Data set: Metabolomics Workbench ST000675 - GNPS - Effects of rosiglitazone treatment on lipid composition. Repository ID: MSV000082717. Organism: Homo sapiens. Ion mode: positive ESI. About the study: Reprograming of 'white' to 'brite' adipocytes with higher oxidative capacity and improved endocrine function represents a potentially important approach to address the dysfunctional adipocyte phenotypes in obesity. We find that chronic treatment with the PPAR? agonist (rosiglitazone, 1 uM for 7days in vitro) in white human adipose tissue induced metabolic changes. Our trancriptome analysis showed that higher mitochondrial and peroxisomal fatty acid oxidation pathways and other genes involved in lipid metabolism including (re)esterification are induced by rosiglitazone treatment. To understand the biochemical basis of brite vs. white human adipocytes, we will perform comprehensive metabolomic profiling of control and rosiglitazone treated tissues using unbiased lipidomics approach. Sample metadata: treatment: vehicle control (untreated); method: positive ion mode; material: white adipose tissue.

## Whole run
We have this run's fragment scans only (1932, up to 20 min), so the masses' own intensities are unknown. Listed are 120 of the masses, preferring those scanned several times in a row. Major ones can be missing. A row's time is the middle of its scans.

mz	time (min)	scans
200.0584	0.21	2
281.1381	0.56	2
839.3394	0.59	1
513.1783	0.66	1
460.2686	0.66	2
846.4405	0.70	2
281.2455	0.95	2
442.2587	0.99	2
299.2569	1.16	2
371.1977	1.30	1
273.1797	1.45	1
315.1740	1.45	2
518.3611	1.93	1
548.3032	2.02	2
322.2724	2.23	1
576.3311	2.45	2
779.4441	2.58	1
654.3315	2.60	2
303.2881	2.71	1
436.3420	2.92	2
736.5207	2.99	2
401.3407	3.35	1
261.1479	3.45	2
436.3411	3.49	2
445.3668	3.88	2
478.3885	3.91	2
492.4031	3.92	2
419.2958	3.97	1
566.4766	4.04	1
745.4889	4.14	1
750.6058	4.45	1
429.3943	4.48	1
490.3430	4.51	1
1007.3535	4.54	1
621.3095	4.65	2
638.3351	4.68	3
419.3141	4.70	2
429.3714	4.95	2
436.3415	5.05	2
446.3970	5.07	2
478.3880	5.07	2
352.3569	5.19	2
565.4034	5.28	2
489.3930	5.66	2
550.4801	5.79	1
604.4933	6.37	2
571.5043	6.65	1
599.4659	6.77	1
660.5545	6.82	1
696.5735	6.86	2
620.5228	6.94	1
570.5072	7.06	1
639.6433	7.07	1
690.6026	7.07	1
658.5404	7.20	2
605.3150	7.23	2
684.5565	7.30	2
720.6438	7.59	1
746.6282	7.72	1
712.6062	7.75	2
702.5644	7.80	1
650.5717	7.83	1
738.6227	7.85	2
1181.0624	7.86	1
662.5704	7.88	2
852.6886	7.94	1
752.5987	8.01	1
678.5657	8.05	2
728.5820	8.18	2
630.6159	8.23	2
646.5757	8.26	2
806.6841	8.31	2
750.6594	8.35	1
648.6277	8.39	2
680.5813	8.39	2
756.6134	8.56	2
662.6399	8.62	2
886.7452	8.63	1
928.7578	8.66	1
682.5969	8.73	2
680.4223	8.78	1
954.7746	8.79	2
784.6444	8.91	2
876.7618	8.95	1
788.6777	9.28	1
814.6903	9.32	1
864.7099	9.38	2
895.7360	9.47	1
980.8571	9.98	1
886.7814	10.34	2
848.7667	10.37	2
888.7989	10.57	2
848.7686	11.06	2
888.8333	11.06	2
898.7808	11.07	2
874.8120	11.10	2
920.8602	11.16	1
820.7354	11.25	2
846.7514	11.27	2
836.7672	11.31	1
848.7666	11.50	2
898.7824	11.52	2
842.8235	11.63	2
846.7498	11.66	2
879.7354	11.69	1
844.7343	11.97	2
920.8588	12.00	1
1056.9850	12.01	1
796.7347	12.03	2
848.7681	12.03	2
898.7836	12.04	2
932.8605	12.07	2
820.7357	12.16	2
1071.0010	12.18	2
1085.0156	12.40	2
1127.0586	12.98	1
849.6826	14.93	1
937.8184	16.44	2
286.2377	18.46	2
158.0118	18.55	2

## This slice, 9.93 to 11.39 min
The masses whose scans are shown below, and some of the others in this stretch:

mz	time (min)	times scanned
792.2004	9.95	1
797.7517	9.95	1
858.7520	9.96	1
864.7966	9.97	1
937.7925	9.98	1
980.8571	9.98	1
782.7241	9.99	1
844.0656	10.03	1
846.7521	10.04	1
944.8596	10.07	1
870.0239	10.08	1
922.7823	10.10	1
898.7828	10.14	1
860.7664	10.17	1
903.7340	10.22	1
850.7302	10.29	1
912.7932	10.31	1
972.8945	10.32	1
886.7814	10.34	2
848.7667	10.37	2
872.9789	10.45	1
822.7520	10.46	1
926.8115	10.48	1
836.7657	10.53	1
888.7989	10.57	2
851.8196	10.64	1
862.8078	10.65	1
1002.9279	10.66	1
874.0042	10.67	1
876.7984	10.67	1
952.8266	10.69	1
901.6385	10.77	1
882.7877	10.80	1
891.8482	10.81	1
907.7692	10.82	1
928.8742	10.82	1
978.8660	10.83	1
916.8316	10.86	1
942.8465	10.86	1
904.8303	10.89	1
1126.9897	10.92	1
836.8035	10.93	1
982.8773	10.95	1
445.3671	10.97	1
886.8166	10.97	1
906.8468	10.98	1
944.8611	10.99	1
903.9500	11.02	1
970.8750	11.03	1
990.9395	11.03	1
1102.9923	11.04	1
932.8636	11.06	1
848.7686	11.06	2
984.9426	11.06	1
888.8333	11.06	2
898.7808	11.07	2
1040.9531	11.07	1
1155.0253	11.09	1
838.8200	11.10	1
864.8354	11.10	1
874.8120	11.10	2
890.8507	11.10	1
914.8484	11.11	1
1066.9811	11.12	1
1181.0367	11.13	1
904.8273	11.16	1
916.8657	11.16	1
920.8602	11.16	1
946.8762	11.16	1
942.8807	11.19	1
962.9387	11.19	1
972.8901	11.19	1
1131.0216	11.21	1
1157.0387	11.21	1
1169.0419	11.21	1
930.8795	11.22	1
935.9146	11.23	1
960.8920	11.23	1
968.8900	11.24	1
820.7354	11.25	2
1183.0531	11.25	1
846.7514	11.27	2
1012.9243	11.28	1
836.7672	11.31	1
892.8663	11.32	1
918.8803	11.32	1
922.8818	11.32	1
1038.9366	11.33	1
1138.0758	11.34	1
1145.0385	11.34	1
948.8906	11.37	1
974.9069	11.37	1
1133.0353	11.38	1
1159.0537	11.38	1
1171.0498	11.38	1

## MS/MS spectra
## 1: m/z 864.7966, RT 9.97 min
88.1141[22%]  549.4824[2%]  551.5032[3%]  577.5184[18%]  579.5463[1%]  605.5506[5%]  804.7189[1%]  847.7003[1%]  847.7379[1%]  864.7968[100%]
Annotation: Level 4: C54H106NO6+.
Peak assignments:
  864.7968: C54H106NO6+ precursor
  605.5506: C39H73O4+
  577.5184: C37H69O4+
  551.5032: C35H67O4+

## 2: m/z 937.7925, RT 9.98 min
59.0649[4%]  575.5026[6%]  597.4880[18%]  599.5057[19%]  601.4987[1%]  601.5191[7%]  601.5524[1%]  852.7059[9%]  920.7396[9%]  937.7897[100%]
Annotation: Tentative composition C59H105N2O6+. This ion alone may not settle the call. (p = 0.73).
Peak assignments:
  937.7897: C59H105N2O6+ precursor
  852.7059: C54H94NO6+ loss of C5H11N
  599.5057: C39H67O4+

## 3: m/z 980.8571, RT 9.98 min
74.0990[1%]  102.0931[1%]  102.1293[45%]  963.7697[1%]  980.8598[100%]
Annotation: Tentative composition C63H114NO6+. A better scan would help confirm this.

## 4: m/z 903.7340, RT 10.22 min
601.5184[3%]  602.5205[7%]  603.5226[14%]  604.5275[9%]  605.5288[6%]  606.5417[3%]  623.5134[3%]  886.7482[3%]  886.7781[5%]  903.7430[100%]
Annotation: Tentative composition C57H100NaO6+. This ion alone may not settle the call.

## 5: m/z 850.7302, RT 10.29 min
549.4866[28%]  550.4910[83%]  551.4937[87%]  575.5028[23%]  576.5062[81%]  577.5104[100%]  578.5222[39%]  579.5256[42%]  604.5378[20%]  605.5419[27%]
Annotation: Tentative composition C55H96NO5+. (p = 0.59).
Peak assignments:
  605.5419: C38H71NO4+•
  577.5104: C36H67NO4+•
  575.5028: C37H67O4+
  549.4866: C35H65O4+

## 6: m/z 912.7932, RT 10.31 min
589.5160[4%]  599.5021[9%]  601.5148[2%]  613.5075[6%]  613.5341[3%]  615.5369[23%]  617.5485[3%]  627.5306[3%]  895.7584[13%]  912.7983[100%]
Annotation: Composition C58H106NO6+; not identified further. (p = 0.99). Class: Glycerolipids.
Peak assignments:
  912.7983: C58H106NO6+ precursor
  627.5306: C41H71O4+
  617.5485: C40H73O4+
  615.5369: C40H71O4+
  613.5075: C39H67NO4+•
  601.5148: C39H69O4+
  599.5021: C39H67O4+
  589.5160: C38H69O4+

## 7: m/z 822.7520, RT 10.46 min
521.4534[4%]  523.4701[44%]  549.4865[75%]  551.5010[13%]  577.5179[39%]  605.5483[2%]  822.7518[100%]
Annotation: triacylglycerol; TG 48:1; C51H96O6; [M+NH4]+.
Peak assignments:
  822.7518: C51H100NO6+ precursor
  577.5179: C37H69O4+
  551.5010: C35H67O4+
  549.4865: C35H65O4+
  523.4701: C33H63O4+
  521.4534: C33H61O4+

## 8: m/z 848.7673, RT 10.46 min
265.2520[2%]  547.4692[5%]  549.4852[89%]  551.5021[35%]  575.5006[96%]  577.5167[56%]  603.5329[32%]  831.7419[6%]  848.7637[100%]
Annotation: triacylglycerol; TG 50:2; C53H98O6; [M+NH4]+. Sum composition; the individual chains are not resolved.
Peak assignments:
  848.7637: C53H102NO6+ precursor
  831.7419: C53H99O6+ loss of NH3
  603.5329: C39H71O4+
  577.5167: C37H69O4+
  575.5006: C37H67O4+
  551.5021: C35H67O4+
  549.4852: C35H65O4+
  547.4692: C35H63O4+

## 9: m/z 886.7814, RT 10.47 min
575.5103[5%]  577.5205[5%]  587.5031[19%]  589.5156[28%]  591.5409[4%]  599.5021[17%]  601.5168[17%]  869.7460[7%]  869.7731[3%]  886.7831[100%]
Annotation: Composition C56H104NO6+; not identified further. (p = 1.00). Class: Glycerolipids.
Peak assignments:
  886.7831: C56H104NO6+ precursor
  601.5168: C39H69O4+
  599.5021: C39H67O4+
  589.5156: C38H69O4+
  587.5031: C38H67O4+
  577.5205: C37H69O4+

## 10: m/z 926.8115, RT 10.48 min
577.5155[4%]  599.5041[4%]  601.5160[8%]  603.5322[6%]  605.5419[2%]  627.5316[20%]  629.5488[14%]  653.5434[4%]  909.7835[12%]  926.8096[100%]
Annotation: Composition C59H108NO6+; not identified further. (p = 0.99). Class: Glycerolipids.
Peak assignments:
  926.8096: C59H108NO6+ precursor
  629.5488: C41H73O4+
  627.5316: C41H71O4+
  603.5322: C39H71O4+
  601.5160: C39H69O4+
  599.5041: C39H67O4+
  577.5155: C37H69O4+

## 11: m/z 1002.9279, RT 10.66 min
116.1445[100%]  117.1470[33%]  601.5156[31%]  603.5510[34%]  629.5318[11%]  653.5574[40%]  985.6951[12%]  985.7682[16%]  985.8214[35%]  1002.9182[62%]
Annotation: Tentative composition C64H122NO6+. The selected precursor is its M+2 isotope peak. (p = 0.57)

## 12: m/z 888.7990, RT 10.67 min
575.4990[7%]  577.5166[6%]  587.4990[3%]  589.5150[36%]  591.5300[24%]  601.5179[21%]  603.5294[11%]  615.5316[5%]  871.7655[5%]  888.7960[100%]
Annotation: [M+NH4]+ of TG 53:3, C56H102O6 (rule-based lipid annotation).
Peak assignments:
  888.7960: C56H106NO6+ precursor
  615.5316: C40H71O4+
  601.5179: C39H69O4+
  589.5150: C38H69O4+
  587.4990: C38H67O4+
  577.5166: C37H69O4+

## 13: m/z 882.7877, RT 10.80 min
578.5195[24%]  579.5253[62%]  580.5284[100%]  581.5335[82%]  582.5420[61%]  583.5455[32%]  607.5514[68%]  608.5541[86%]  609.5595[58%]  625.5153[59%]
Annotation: Composition C55H105NNaO5+; not identified further. This ion alone may not settle the call. (p = 0.91).
Peak assignments:
  625.5153: C39H70NaO4+
  609.5595: C40H74NaO2+
  608.5541: C40H73NaO2+•
  582.5420: C36H72NO4+

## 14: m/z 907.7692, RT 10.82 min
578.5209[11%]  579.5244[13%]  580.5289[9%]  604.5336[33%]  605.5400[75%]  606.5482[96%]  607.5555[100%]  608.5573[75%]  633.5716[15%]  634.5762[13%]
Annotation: Tentative composition C57H104NaO6+. This ion alone may not settle the call.

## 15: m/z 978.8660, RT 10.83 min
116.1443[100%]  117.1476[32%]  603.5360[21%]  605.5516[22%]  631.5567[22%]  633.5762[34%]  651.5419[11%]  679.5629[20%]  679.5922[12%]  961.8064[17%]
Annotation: Low-mass fragments fit 116.1443 C7H18N+.

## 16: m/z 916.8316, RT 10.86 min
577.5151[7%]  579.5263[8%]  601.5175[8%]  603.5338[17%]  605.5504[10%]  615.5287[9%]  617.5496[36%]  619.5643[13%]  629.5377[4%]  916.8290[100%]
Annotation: Composition C58H110NO6+; not identified further. (p = 1.00). Class: Glycerolipids.
Peak assignments:
  916.8290: C58H110NO6+ precursor
  629.5377: C40H71NO4+•
  619.5643: C40H75O4+
  617.5496: C40H73O4+
  605.5504: C39H73O4+
  603.5338: C39H71O4+
  601.5175: C39H69O4+
  577.5151: C37H69O4+

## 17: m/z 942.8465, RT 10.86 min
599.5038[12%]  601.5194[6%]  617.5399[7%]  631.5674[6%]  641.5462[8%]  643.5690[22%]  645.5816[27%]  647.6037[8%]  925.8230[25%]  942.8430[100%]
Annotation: Composition C60H112NO6+; not identified further. (p = 0.99).
Peak assignments:
  942.8430: C60H112NO6+ precursor
  925.8230: C60H109O6+ loss of NH3
  645.5816: C42H77O4+
  643.5690: C42H75O4+
  641.5462: C42H73O4+
  631.5674: C41H75O4+
  617.5399: C39H71NO4+•
  601.5194: C39H69O4+
  599.5038: C39H67O4+

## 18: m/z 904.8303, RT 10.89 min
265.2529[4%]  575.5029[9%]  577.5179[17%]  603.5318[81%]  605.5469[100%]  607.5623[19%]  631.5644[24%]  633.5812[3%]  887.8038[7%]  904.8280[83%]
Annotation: Lipid: TG 54:2 (C57H106O6, [M+NH4]+).
Peak assignments:
  904.8280: C57H110NO6+ precursor
  887.8038: C57H107O6+ loss of NH3
  631.5644: C41H75O4+
  607.5623: C39H75O4+
  605.5469: C39H73O4+
  603.5318: C39H71O4+
  577.5179: C37H69O4+
  575.5029: C37H67O4+

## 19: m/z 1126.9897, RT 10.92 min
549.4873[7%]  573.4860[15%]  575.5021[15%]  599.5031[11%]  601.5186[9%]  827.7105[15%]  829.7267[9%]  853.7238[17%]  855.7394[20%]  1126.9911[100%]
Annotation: Tentative composition C71H132NO8+.

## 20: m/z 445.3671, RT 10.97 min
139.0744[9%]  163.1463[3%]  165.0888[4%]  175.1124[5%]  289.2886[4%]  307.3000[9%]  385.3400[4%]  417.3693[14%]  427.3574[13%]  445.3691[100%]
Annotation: Composition C29H49O3+; not identified further.

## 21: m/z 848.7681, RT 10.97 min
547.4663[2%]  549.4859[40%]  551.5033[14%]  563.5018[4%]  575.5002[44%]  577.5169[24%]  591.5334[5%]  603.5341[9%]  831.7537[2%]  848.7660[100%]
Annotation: [M+NH4]+ of TG 50:2, C53H98O6 (rule-based lipid annotation). Only the total of carbons and double bonds is known.
Peak assignments:
  848.7660: C53H102NO6+ precursor
  603.5341: C39H71O4+
  591.5334: C38H71O4+
  577.5169: C37H69O4+
  575.5002: C37H67O4+
  563.5018: C36H67O4+
  551.5033: C35H67O4+
  549.4859: C35H65O4+

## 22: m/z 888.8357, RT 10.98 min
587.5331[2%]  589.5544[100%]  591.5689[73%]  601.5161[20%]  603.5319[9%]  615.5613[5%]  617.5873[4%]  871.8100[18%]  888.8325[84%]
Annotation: Tentative composition C57H110NO5+.
Peak assignments:
  888.8325: C57H110NO5+ precursor
  871.8100: C57H107O5+ loss of NH3
  603.5319: C39H71O4+
  591.5689: C39H75O3+
  589.5544: C39H73O3+

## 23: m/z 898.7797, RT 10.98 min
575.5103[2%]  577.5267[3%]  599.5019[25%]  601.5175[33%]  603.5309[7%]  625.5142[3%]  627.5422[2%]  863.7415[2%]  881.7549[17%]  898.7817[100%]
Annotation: Level 3: TG 54:5 | C57H100O6 | [M+NH4]+.
Peak assignments:
  898.7817: C57H104NO6+ precursor
  881.7549: C57H101O6+ loss of NH3
  603.5309: C39H71O4+
  601.5175: C39H69O4+
  599.5019: C39H67O4+

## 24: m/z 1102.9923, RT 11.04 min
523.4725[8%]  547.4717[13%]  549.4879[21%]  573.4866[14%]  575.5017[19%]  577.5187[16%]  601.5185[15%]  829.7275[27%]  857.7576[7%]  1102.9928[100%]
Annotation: Tentative composition C69H132NO8+.

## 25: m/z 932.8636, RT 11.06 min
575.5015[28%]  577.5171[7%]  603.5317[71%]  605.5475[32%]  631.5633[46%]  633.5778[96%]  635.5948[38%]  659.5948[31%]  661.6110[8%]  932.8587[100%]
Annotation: [M+NH4]+ of TG 56:2, C59H110O6 (rule-based lipid annotation).
Peak assignments:
  932.8587: C59H114NO6+ precursor
  661.6110: C43H81O4+
  659.5948: C43H79O4+
  635.5948: C41H79O4+
  633.5778: C41H77O4+
  631.5633: C41H75O4+
  605.5475: C39H73O4+
  603.5317: C39H71O4+
  577.5171: C37H69O4+
  575.5015: C37H67O4+

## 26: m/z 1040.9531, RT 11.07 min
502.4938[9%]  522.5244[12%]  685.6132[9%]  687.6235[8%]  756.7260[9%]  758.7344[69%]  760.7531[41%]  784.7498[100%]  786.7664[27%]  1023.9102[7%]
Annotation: Unassigned.

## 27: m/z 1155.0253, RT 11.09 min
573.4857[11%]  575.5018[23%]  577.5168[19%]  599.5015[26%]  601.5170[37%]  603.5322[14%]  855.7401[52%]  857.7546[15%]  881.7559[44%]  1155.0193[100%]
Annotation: [M+NH4]+ of C73H132O8; a weak lead is CCCCCC=CCC=CCCCCCCCC(=O)OCC(COC(=O)CCCCCCCC=CCC=CCCCCC)OC(=O)CCCCCC(CCCCCCCCCCC)OC(=O)CCCCCCCCCCCCCCC or something close to it.

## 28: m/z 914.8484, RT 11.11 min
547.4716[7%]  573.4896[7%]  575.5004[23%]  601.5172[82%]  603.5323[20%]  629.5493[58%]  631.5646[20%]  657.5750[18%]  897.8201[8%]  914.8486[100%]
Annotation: Tentative composition C59H112NO5+.
Peak assignments:
  914.8486: C59H112NO5+ precursor
  897.8201: C59H109O5+ loss of NH3
  631.5646: C41H75O4+
  629.5493: C41H73O4+
  603.5323: C39H71O4+
  601.5172: C39H69O4+
  575.5004: C37H67O4+
  573.4896: C37H65O4+
  547.4716: C35H63O4+

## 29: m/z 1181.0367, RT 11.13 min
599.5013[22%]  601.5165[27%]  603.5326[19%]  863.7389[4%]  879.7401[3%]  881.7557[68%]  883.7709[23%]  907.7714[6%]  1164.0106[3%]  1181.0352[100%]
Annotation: Tentative composition C75H138NO8+. (p = 0.65). Class: Glycerolipids.
Peak assignments:
  1181.0352: C75H138NO8+ precursor
  1164.0106: C75H135O8+ loss of NH3
  907.7714: C59H103O6+
  883.7709: C57H103O6+
  881.7557: C57H101O6+
  879.7401: C57H99O6+
  863.7389: C53H99O8+

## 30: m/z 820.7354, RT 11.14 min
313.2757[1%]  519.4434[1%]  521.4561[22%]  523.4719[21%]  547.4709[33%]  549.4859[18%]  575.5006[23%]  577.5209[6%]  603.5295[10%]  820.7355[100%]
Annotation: Level 3: TG 48:2 | C51H94O6 | [M+NH4]+.
Peak assignments:
  820.7355: C51H98NO6+ precursor
  577.5209: C37H69O4+
  575.5006: C37H67O4+
  549.4859: C35H65O4+
  547.4709: C35H63O4+
  523.4719: C33H63O4+
  521.4561: C33H61O4+

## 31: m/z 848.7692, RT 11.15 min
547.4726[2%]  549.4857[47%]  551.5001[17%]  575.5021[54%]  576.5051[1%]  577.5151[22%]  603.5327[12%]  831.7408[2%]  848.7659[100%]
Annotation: Lipid: TG 50:2 (C53H98O6, [M+NH4]+).
Peak assignments:
  848.7659: C53H102NO6+ precursor
  831.7408: C53H99O6+ loss of NH3
  603.5327: C39H71O4+
  577.5151: C37H69O4+
  575.5021: C37H67O4+
  551.5001: C35H67O4+
  549.4857: C35H65O4+

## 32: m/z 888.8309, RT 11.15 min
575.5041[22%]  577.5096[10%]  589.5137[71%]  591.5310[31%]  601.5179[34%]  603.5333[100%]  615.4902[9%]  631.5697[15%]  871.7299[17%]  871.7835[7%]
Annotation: Tentative composition C57H110NO5+.
Peak assignments:
  631.5697: C41H75O4+
  603.5333: C39H71O4+
  591.5310: C38H71O4+
  577.5096: C36H67NO4+•
  575.5041: C37H67O4+

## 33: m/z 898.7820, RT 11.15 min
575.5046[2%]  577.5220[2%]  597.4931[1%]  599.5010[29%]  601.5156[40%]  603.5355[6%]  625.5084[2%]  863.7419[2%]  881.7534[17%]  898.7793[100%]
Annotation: triacylglycerol; TG 54:5; C57H100O6; [M+NH4]+.
Peak assignments:
  898.7793: C57H104NO6+ precursor
  881.7534: C57H101O6+ loss of NH3
  603.5355: C39H71O4+
  601.5156: C39H69O4+
  599.5010: C39H67O4+

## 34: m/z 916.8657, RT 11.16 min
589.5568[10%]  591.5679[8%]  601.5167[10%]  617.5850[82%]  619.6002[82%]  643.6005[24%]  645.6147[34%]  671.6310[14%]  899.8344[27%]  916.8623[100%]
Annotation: Tentative composition C59H114NO5+. (p = 0.81).
Peak assignments:
  916.8623: C59H114NO5+ precursor
  671.6310: C45H83O3+
  645.6147: C43H81O3+
  643.6005: C43H79O3+
  619.6002: C41H79O3+
  617.5850: C41H77O3+
  591.5679: C39H75O3+
  589.5568: C39H73O3+

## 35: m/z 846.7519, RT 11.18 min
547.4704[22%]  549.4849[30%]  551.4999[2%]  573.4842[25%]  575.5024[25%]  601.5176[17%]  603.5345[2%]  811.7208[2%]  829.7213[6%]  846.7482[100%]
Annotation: Level 3: TG 50:3 | C53H96O6 | [M+NH4]+.
Peak assignments:
  846.7482: C53H100NO6+ precursor
  811.7208: C53H95O5+ loss of H2O + NH3
  603.5345: C39H71O4+
  601.5176: C39H69O4+
  575.5024: C37H67O4+
  573.4842: C37H65O4+
  551.4999: C35H67O4+
  549.4849: C35H65O4+
  547.4704: C35H63O4+

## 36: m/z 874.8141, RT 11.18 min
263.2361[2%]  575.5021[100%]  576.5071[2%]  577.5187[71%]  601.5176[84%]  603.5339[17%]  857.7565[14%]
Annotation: Formula C56H104O5 ([M+NH4]+), rings plus double bonds: 5. No structure assigned.
Peak assignments:
  603.5339: C39H71O4+
  577.5187: C37H69O4+
  575.5021: C37H67O4+

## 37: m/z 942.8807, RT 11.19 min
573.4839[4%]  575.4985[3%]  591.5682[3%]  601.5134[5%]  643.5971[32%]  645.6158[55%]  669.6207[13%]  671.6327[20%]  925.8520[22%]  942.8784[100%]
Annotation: Tentative composition C61H116NO5+.
Peak assignments:
  942.8784: C61H116NO5+ precursor
  925.8520: C61H113O5+ loss of NH3
  671.6327: C45H83O3+
  669.6207: C45H81O3+
  645.6158: C43H81O3+
  591.5682: C39H75O3+
  573.4839: C37H65O4+

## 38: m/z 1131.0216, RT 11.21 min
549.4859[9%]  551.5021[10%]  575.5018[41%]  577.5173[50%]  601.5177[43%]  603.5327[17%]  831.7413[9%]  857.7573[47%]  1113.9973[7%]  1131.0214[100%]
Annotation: Likely formula C71H132O8 ([M+NH4]+, ion C71H136NO8+). Some main peaks are unassigned, so the spectrum may be mixed.

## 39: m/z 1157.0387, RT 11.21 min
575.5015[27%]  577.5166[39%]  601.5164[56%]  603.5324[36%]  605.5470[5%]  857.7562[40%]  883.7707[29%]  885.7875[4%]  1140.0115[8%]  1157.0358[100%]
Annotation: Likely formula C73H134O8 ([M+NH4]+, ion C73H138NO8+).

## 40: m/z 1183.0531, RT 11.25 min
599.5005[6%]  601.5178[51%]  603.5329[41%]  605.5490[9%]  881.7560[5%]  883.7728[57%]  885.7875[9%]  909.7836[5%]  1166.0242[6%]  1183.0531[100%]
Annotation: Likely formula C75H136O8 ([M+NH4]+, ion C75H140NO8+).

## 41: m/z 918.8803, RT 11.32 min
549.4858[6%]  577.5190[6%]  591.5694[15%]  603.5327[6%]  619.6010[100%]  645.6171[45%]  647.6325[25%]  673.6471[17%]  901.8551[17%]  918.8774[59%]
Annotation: Tentative composition C59H116NO5+.
Peak assignments:
  918.8774: C59H116NO5+ precursor
  901.8551: C59H113O5+ loss of NH3
  673.6471: C45H85O3+
  647.6325: C43H83O3+
  645.6171: C43H81O3+
  619.6010: C41H79O3+
  591.5694: C39H75O3+
  577.5190: C37H69O4+
  549.4858: C35H65O4+

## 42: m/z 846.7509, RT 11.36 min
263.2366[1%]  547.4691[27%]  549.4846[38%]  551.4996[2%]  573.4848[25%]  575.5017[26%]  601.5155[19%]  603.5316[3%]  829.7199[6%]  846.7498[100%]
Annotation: Lipid: TG 50:3 (C53H96O6, [M+NH4]+).
Peak assignments:
  846.7498: C53H100NO6+ precursor
  603.5316: C39H71O4+
  601.5155: C39H69O4+
  575.5017: C37H67O4+
  573.4848: C37H65O4+
  551.4996: C35H67O4+
  549.4846: C35H65O4+
  547.4691: C35H63O4+

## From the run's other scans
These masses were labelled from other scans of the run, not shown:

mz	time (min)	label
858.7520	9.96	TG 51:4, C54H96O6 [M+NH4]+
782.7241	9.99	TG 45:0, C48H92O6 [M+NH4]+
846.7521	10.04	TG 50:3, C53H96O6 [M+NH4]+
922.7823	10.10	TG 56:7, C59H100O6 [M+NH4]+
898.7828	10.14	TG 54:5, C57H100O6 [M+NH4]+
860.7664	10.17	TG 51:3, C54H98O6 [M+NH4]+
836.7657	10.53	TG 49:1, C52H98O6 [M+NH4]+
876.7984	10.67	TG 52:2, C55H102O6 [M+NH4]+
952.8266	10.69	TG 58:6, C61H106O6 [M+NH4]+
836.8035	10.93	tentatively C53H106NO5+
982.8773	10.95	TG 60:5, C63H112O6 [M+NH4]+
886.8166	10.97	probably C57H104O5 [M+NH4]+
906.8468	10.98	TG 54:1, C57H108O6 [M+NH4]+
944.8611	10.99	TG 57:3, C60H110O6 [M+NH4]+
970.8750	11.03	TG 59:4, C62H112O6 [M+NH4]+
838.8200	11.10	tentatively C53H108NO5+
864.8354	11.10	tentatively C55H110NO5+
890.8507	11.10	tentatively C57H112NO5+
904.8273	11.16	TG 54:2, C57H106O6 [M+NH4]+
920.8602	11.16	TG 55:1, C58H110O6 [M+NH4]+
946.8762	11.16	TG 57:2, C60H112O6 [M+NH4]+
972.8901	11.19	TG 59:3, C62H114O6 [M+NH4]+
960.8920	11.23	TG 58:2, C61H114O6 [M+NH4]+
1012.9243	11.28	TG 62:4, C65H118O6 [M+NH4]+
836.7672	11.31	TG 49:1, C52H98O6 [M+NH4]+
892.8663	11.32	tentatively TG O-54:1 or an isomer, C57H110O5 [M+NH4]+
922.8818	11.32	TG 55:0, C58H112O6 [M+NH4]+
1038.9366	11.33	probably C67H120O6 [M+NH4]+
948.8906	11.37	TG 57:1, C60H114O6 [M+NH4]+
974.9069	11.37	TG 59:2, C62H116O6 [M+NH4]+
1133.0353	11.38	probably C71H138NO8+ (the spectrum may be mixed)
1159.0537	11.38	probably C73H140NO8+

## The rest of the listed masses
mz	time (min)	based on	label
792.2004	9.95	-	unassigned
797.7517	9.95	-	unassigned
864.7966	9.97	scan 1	C54H106NO6+
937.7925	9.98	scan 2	tentatively C59H105N2O6+
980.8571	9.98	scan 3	tentatively C63H114NO6+
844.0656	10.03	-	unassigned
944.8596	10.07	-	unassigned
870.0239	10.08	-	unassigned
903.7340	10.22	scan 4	tentatively C57H100NaO6+
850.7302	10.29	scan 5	tentatively C55H96NO5+
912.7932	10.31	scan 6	C58H106NO6+
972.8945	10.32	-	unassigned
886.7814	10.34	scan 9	C56H104NO6+
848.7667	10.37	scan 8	TG 50:2, C53H98O6 [M+NH4]+
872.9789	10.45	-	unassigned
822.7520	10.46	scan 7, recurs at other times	TG 48:1, C51H96O6 [M+NH4]+ (perhaps background, or a peak's tail)
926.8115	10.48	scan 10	C59H108NO6+
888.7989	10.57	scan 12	TG 53:3, C56H102O6 [M+NH4]+
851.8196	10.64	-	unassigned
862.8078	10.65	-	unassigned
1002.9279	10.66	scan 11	perhaps an isotope peak of C64H122NO6+
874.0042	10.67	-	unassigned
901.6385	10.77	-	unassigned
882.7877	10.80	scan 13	probably C55H105NNaO5+
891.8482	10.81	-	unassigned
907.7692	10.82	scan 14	tentatively C57H104NaO6+
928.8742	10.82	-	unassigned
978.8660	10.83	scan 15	unassigned
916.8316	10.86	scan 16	C58H110NO6+
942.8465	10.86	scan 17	C60H112NO6+
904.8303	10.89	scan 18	TG 54:2, C57H106O6 [M+NH4]+
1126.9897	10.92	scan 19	tentatively C71H132NO8+
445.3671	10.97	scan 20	probably C29H49O3+
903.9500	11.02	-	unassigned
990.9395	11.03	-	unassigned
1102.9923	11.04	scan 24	tentatively C69H132NO8+
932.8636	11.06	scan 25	TG 56:2, C59H110O6 [M+NH4]+
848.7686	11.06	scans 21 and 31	TG 50:2, C53H98O6 [M+NH4]+
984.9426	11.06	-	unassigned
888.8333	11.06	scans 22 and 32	tentatively C57H110NO5+
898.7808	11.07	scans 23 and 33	TG 54:5, C57H100O6 [M+NH4]+
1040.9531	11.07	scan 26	unassigned
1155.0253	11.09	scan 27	tentatively CCCCCC=CCC=CCCCCCCCC(=O)OCC(COC(=O)CCCCCCCC=CCC=CCCCCC)OC(=O)CCCCCC(CCCCCCCCCCC)OC(=O)CCCCCCCCCCCCCCC or an isomer, C73H132O8 [M+NH4]+
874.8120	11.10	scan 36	probably C56H104O5 [M+NH4]+
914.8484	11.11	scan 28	tentatively C59H112NO5+
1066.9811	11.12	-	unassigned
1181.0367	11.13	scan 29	tentatively C75H138NO8+
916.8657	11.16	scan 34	tentatively C59H114NO5+
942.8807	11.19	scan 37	tentatively C61H116NO5+
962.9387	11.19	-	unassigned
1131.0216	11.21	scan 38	probably C71H132O8 [M+NH4]+ (the spectrum may be mixed)
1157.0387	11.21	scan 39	probably C73H134O8 [M+NH4]+
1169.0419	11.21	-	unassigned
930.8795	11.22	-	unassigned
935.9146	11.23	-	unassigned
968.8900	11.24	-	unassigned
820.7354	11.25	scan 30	TG 48:2, C51H94O6 [M+NH4]+
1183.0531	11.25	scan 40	probably C75H136O8 [M+NH4]+
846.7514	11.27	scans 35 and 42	TG 50:3, C53H96O6 [M+NH4]+
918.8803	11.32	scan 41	tentatively C59H116NO5+
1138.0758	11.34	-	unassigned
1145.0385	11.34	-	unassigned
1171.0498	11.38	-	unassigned